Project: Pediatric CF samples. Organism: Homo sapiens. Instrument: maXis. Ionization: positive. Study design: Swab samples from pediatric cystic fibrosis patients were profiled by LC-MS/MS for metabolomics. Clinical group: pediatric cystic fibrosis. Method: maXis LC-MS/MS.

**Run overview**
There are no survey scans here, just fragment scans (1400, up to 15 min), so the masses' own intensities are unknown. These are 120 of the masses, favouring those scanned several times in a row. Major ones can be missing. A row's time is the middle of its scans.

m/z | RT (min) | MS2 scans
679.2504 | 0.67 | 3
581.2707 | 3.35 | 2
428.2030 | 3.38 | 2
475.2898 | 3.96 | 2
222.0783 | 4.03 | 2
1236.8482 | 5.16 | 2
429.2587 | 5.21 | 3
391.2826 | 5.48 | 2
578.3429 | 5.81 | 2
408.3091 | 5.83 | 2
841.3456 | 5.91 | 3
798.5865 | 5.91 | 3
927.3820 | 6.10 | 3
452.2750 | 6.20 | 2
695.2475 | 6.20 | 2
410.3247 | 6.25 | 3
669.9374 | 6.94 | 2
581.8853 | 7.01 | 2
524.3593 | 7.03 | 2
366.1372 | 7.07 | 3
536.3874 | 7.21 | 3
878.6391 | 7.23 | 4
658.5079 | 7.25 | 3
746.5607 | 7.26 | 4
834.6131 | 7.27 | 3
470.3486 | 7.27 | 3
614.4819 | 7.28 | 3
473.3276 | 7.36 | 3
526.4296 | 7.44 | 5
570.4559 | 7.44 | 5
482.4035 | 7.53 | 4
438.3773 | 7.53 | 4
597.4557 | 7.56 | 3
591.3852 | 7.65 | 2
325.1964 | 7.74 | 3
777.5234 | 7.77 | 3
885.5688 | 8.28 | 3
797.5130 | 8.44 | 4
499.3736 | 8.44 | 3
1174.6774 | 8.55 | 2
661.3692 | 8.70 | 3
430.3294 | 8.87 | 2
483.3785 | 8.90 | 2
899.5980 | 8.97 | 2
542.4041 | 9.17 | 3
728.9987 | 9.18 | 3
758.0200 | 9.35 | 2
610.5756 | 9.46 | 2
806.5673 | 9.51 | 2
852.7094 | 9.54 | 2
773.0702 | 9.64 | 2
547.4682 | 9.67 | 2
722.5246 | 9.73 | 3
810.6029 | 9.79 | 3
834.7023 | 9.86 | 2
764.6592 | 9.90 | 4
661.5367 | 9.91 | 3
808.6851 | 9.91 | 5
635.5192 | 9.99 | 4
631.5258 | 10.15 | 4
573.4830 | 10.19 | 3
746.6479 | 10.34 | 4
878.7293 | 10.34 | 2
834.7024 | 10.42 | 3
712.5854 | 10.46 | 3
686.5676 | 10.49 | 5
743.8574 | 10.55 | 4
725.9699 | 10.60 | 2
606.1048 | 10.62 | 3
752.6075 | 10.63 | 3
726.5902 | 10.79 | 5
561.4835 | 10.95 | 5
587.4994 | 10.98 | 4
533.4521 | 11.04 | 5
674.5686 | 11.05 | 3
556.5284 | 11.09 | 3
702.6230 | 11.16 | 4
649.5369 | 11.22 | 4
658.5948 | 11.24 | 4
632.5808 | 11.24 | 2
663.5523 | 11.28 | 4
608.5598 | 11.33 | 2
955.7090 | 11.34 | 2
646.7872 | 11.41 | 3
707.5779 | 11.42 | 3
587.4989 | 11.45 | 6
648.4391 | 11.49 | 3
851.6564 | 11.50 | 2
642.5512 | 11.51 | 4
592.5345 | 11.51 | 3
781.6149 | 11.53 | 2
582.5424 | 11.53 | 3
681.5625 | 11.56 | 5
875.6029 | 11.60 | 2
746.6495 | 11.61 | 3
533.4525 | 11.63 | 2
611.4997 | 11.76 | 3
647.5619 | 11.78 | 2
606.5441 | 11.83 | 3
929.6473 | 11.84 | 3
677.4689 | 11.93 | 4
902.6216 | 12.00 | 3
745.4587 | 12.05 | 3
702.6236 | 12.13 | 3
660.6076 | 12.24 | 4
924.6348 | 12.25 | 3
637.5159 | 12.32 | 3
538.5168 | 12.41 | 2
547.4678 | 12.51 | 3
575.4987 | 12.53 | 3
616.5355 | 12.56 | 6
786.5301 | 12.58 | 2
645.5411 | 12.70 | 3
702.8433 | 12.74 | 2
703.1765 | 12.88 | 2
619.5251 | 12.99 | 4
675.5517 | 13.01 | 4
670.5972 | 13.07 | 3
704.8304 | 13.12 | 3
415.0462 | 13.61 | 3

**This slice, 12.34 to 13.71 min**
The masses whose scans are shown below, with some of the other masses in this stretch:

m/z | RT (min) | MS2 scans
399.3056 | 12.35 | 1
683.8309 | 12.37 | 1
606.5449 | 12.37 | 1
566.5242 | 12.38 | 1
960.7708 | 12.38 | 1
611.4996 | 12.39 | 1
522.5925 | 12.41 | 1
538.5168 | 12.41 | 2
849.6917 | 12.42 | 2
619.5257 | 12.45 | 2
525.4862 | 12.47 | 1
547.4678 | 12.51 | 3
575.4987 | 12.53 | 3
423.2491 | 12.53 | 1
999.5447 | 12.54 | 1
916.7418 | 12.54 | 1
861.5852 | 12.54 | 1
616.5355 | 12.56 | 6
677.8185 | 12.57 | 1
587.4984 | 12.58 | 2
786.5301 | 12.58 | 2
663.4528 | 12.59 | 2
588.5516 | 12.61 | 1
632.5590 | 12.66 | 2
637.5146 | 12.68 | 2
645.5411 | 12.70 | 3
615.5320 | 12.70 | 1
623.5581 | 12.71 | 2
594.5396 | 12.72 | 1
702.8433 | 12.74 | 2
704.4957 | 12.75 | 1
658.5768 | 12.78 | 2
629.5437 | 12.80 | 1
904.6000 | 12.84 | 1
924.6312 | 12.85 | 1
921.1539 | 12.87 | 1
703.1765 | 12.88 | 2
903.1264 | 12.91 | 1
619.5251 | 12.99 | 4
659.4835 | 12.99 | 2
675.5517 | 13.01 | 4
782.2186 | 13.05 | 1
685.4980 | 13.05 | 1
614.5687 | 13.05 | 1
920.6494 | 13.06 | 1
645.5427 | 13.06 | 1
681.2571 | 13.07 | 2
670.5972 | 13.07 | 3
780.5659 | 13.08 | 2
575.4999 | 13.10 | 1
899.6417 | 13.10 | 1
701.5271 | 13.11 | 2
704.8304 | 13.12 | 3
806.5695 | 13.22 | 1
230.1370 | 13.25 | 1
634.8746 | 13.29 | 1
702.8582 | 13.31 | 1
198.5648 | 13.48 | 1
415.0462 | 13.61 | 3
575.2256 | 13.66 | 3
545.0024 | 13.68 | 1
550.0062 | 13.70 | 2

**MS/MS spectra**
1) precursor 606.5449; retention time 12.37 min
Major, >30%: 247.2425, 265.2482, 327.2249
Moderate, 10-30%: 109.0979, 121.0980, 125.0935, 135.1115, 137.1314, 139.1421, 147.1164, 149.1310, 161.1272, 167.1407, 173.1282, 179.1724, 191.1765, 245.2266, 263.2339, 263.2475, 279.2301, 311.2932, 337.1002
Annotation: Best ion formula, uncertain: C38H72NO4+. Some main peaks are unassigned, so the spectrum may be mixed.

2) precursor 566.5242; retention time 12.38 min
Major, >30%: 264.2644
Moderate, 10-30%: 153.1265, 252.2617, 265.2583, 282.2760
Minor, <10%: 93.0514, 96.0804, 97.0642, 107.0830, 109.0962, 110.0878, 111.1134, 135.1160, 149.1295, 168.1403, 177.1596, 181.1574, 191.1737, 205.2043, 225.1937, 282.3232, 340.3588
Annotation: By mass alone: 135.1160 C10H15+, 96.0804 C6H10N+. Formula: undetermined. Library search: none.

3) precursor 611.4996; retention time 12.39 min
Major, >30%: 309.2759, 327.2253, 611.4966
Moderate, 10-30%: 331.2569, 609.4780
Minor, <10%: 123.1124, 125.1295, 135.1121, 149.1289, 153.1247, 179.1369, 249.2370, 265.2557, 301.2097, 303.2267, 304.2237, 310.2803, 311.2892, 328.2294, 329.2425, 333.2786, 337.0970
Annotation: Best ion formula, uncertain: C38H68NaO4+. A better scan would help confirm this.

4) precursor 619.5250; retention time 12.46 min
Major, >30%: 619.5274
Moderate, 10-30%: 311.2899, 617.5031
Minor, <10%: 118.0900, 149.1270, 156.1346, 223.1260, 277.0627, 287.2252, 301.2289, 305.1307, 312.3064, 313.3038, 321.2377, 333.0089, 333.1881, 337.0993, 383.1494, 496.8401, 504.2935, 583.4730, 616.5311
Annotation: Best ion formula, uncertain: C39H71O5+. A better scan would help confirm this.

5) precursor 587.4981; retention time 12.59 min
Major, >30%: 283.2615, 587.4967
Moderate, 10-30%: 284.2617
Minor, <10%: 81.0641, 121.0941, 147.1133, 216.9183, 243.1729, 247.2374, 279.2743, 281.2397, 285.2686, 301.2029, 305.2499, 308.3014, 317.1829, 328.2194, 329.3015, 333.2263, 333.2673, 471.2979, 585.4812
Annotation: Best ion formula, uncertain: C36H68NaO4+.

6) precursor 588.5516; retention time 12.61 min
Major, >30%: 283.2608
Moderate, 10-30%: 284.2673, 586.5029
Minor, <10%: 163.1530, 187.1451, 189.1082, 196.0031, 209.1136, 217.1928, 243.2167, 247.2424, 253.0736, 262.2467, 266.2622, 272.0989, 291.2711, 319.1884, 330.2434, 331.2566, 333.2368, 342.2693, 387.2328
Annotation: Best ion formula, uncertain: C35H74NO5+. A better scan would help confirm this.

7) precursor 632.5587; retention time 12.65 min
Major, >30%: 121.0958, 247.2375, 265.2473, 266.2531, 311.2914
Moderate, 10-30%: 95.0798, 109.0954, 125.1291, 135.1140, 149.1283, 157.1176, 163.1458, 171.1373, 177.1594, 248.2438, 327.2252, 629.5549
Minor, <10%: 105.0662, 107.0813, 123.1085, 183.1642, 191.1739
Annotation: By mass alone: 149.1283 C6H17N2O2+, 107.0813 C3H11N2O2+. Formula: undetermined. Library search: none.

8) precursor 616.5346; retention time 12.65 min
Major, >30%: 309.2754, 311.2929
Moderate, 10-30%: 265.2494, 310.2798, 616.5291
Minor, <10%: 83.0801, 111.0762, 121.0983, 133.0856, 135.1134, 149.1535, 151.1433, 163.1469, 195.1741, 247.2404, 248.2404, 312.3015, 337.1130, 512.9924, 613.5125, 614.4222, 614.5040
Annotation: Best ion formula, uncertain: C40H71O4+. What was isolated is the M+1 isotope of that ion.

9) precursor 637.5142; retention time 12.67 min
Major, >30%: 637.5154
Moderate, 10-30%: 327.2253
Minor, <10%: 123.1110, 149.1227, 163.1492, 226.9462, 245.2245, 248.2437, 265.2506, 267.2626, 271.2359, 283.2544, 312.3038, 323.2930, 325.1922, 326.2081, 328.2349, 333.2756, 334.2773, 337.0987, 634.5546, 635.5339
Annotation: Best ion formula, uncertain: C40H70NaO4+. A better scan would help confirm this.

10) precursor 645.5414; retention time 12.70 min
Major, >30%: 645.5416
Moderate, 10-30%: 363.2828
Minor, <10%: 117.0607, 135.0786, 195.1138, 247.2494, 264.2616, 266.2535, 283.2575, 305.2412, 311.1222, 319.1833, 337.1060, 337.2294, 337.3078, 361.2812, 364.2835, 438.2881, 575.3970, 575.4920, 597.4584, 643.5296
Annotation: Ion formula C39H74NaO5+; adduct and structure open. Another ion of the same compound would help confirm this.

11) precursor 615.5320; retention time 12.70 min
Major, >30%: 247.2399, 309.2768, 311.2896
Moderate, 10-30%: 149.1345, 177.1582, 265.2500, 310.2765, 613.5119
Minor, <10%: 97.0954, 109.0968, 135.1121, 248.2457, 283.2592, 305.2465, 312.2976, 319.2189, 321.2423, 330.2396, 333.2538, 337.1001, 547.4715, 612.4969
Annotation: [M+Na]+ of C38H72O4; probably 12-[(Z)-icos-11-enoyl]oxyoctadecanoic acid, CCCCCCCCC=CCCCCCCCCCC(=O)OC(CCCCCC)CCCCCCCCCCC(=O)O or a near isomer. A better scan would help confirm this.

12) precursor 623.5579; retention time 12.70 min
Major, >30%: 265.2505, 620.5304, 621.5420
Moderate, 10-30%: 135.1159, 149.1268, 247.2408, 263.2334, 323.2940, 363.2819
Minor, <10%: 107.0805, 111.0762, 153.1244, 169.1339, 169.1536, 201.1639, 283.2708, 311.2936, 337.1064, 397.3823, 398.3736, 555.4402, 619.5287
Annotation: Best ion formula, uncertain: C39H75O5+.

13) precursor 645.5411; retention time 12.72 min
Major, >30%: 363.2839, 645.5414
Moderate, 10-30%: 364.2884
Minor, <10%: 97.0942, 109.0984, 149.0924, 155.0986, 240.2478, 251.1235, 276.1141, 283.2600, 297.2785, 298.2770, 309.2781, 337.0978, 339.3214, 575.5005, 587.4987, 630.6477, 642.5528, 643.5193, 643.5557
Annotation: Ion formula C39H74NaO5+; adduct and structure open. Another ion of the same compound would help confirm this.

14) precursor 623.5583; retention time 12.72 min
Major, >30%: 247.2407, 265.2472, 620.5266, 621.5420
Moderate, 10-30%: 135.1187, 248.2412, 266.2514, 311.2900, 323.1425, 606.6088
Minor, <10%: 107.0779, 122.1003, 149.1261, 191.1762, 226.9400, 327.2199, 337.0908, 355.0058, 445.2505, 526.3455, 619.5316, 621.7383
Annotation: Ion formula C39H75O5+; adduct and structure open.

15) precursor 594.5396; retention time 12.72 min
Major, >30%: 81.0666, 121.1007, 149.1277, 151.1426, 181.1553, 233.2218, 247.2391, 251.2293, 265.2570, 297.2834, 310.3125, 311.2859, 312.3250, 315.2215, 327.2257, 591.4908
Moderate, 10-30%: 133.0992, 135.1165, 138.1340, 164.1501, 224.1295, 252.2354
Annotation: By mass alone: 149.1277 C6H17N2O2+, 135.1165 C10H15+, 121.1007 C9H13+. Formula: undetermined. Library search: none.

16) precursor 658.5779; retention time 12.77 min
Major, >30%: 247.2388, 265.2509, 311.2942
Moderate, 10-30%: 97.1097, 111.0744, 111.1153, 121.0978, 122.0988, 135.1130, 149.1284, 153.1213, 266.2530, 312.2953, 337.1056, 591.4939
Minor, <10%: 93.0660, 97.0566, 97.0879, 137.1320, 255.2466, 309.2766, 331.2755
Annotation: By mass alone: 137.1320 C10H17+. Formula: undetermined. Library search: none.

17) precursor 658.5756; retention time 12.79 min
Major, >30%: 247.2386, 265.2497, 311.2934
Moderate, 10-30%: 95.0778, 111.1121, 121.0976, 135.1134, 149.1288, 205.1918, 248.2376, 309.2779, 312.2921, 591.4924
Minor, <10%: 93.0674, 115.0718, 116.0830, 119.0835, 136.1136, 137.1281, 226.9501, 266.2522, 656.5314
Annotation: Best ion formula, uncertain: C42H76NO4+. Some main peaks are unassigned, so the spectrum may be mixed.

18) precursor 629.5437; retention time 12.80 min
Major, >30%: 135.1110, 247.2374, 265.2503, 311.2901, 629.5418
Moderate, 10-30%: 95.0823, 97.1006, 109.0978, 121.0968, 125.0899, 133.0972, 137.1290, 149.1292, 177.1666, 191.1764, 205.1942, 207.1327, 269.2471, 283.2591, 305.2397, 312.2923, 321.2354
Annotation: By mass alone: 121.0968 C4H13N2O2+, 97.1006 C7H13+. Formula: undetermined. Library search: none.

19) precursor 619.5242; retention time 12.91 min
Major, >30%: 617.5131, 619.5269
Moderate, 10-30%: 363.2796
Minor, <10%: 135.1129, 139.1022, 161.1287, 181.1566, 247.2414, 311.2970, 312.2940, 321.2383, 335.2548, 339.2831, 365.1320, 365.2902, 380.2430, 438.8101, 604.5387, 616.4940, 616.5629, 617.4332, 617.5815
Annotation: Best ion formula, uncertain: C39H71O5+. A better scan would help confirm this.

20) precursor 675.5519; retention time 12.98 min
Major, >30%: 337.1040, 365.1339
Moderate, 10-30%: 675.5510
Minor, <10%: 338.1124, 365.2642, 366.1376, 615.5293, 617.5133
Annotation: Candidate ion formulas, none certain: C40H76NaO6+, score 0.09. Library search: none.

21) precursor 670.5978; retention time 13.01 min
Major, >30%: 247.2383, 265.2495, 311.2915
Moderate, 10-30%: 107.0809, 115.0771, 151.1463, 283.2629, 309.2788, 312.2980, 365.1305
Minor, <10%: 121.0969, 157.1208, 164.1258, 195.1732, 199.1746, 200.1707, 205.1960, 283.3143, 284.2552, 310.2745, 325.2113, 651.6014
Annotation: By mass alone: 121.0969 C4H13N2O2+, 107.0809 C3H11N2O2+. Formula: undetermined. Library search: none.

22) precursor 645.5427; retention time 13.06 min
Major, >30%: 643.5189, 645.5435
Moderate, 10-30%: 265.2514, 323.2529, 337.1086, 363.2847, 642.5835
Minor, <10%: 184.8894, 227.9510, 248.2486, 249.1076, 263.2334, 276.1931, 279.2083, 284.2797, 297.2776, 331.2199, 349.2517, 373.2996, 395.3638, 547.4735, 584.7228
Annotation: Best ion formula, uncertain: C41H73O5+.

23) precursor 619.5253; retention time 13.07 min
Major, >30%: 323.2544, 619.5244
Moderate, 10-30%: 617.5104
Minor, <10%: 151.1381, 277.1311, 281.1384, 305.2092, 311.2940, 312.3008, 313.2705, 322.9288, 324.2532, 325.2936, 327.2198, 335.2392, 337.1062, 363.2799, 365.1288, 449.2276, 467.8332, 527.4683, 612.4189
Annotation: Best ion formula, uncertain: C39H71O5+. A better scan would help confirm this.

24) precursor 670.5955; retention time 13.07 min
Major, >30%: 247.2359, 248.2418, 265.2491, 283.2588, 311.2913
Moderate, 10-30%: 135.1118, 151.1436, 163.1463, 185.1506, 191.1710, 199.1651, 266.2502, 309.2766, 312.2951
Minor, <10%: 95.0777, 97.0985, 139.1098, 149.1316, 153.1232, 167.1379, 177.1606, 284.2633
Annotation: Best ion formula, uncertain: C40H80NO6+. Some main peaks are unassigned, so the spectrum may be mixed.

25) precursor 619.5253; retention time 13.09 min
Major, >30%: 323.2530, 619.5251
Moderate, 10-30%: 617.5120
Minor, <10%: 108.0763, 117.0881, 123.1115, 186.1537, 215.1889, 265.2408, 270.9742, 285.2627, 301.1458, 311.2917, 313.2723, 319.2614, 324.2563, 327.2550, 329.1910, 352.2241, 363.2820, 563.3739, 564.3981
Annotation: Best ion formula, uncertain: C39H71O5+. A better scan would help confirm this.

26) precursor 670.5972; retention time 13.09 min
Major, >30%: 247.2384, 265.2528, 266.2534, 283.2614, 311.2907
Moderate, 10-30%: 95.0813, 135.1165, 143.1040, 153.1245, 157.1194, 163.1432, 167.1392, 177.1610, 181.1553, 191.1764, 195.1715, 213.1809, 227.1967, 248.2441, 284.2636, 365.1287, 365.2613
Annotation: Best ion formula, uncertain: C40H80NO6+. Some main peaks are unassigned, so the spectrum may be mixed.

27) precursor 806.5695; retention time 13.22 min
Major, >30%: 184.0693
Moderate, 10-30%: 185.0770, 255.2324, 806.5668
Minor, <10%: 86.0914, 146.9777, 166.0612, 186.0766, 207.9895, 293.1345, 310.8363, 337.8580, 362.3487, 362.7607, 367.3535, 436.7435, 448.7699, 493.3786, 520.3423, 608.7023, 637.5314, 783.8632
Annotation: Best ion formula, uncertain: C46H81NO8P+.

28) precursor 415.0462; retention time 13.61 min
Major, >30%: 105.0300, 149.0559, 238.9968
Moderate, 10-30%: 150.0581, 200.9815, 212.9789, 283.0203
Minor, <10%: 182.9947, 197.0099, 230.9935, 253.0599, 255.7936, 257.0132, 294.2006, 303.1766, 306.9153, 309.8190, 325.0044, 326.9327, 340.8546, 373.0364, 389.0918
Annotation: Best ion formula, uncertain: C15H16ClN4O6S+.
Candidates for C15H15ClN4O6S [M+H]+, with the chance of each: 0.47 CCOC(=O)c1ccccc1S(=O)(=O)NC(=O)Nc1nc(Cl)cc(OC)n1; 0.53 not listed

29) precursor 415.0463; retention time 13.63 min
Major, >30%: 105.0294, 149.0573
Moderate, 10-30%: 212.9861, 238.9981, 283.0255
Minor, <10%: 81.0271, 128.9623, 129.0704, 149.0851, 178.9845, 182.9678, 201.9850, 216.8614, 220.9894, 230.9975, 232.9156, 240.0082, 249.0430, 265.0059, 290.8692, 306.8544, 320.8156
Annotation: Best ion formula, uncertain: C15H16ClN4O6S+.
Candidates for C15H15ClN4O6S [M+H]+, with the chance of each: 0.21 COc1cc(Cl)nc(NC(=O)NS(=O)(=O)CCOC(=O)c2ccccc2)n1; 0.79 not listed

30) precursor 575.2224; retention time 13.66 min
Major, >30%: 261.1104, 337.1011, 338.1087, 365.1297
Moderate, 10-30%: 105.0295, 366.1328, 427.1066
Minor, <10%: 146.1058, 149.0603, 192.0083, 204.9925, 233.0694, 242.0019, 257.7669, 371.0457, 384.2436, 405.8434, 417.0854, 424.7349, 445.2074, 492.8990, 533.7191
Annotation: Best ion formula, uncertain: C31H36NaO9+. A better scan would help confirm this. Some main peaks are unassigned, so the spectrum may be mixed.

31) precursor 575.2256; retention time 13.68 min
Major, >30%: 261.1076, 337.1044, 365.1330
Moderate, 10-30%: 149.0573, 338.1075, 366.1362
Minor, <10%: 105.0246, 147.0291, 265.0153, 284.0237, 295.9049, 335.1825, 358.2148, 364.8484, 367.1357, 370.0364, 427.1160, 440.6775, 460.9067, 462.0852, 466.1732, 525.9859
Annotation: Likely formula C31H36O9 ([M+Na]+, ion C31H36NaO9+).

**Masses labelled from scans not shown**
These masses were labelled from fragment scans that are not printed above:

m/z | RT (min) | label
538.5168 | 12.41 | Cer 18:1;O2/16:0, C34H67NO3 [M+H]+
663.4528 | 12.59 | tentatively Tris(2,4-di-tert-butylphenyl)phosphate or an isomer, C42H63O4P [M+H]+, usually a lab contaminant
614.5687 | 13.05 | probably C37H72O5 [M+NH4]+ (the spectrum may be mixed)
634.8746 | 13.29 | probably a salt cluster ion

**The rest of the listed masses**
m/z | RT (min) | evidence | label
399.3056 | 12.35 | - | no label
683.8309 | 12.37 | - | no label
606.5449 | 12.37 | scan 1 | tentatively C38H72NO4+ (the spectrum may be mixed)
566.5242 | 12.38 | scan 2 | no label
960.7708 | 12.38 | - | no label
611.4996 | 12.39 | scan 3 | tentatively C38H68NaO4+
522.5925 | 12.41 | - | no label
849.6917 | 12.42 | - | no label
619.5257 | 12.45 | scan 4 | tentatively C39H71O5+
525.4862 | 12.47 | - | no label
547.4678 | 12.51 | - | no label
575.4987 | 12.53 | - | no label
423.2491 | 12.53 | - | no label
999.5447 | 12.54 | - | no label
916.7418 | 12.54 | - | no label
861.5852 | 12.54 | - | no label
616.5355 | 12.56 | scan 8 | perhaps an isotope peak of C40H71O4+
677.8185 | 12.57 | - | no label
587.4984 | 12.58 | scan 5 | tentatively C36H68NaO4+
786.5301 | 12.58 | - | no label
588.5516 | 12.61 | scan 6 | tentatively C35H74NO5+
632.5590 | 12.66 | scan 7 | no label
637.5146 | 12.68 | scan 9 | tentatively C40H70NaO4+
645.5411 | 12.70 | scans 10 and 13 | probably C39H74NaO5+
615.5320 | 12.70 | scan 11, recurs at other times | likely 12-[(Z)-icos-11-enoyl]oxyoctadecanoic acid or an isomer, C38H72O4 [M+Na]+ (perhaps background, or a peak's tail)
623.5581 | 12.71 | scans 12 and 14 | tentatively C39H75O5+
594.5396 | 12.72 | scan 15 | no label
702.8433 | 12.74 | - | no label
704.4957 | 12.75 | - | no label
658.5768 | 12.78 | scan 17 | tentatively C42H76NO4+ (the spectrum may be mixed)
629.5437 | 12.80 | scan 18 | no label
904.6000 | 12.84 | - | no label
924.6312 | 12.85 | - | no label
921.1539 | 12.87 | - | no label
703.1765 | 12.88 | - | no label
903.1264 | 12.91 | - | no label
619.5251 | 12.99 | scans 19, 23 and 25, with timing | tentatively C39H71O5+, though it may just be [M+Na]+ of the molecule that gives 614.5687 (C37H72O5)
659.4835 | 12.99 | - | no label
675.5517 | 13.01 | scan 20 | no label
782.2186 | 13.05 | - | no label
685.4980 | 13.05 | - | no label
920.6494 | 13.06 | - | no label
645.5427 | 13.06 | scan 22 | tentatively C41H73O5+
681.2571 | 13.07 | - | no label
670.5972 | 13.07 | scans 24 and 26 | tentatively C40H80NO6+ (the spectrum may be mixed)
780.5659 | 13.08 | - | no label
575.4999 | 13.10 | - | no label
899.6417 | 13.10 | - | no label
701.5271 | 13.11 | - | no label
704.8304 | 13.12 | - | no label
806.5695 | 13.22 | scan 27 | tentatively C46H81NO8P+
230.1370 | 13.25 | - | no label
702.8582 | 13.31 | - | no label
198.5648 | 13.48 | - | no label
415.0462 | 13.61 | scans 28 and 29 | tentatively C15H16ClN4O6S+
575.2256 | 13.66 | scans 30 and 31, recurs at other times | probably C31H36O9 [M+Na]+ (perhaps background, or a peak's tail)
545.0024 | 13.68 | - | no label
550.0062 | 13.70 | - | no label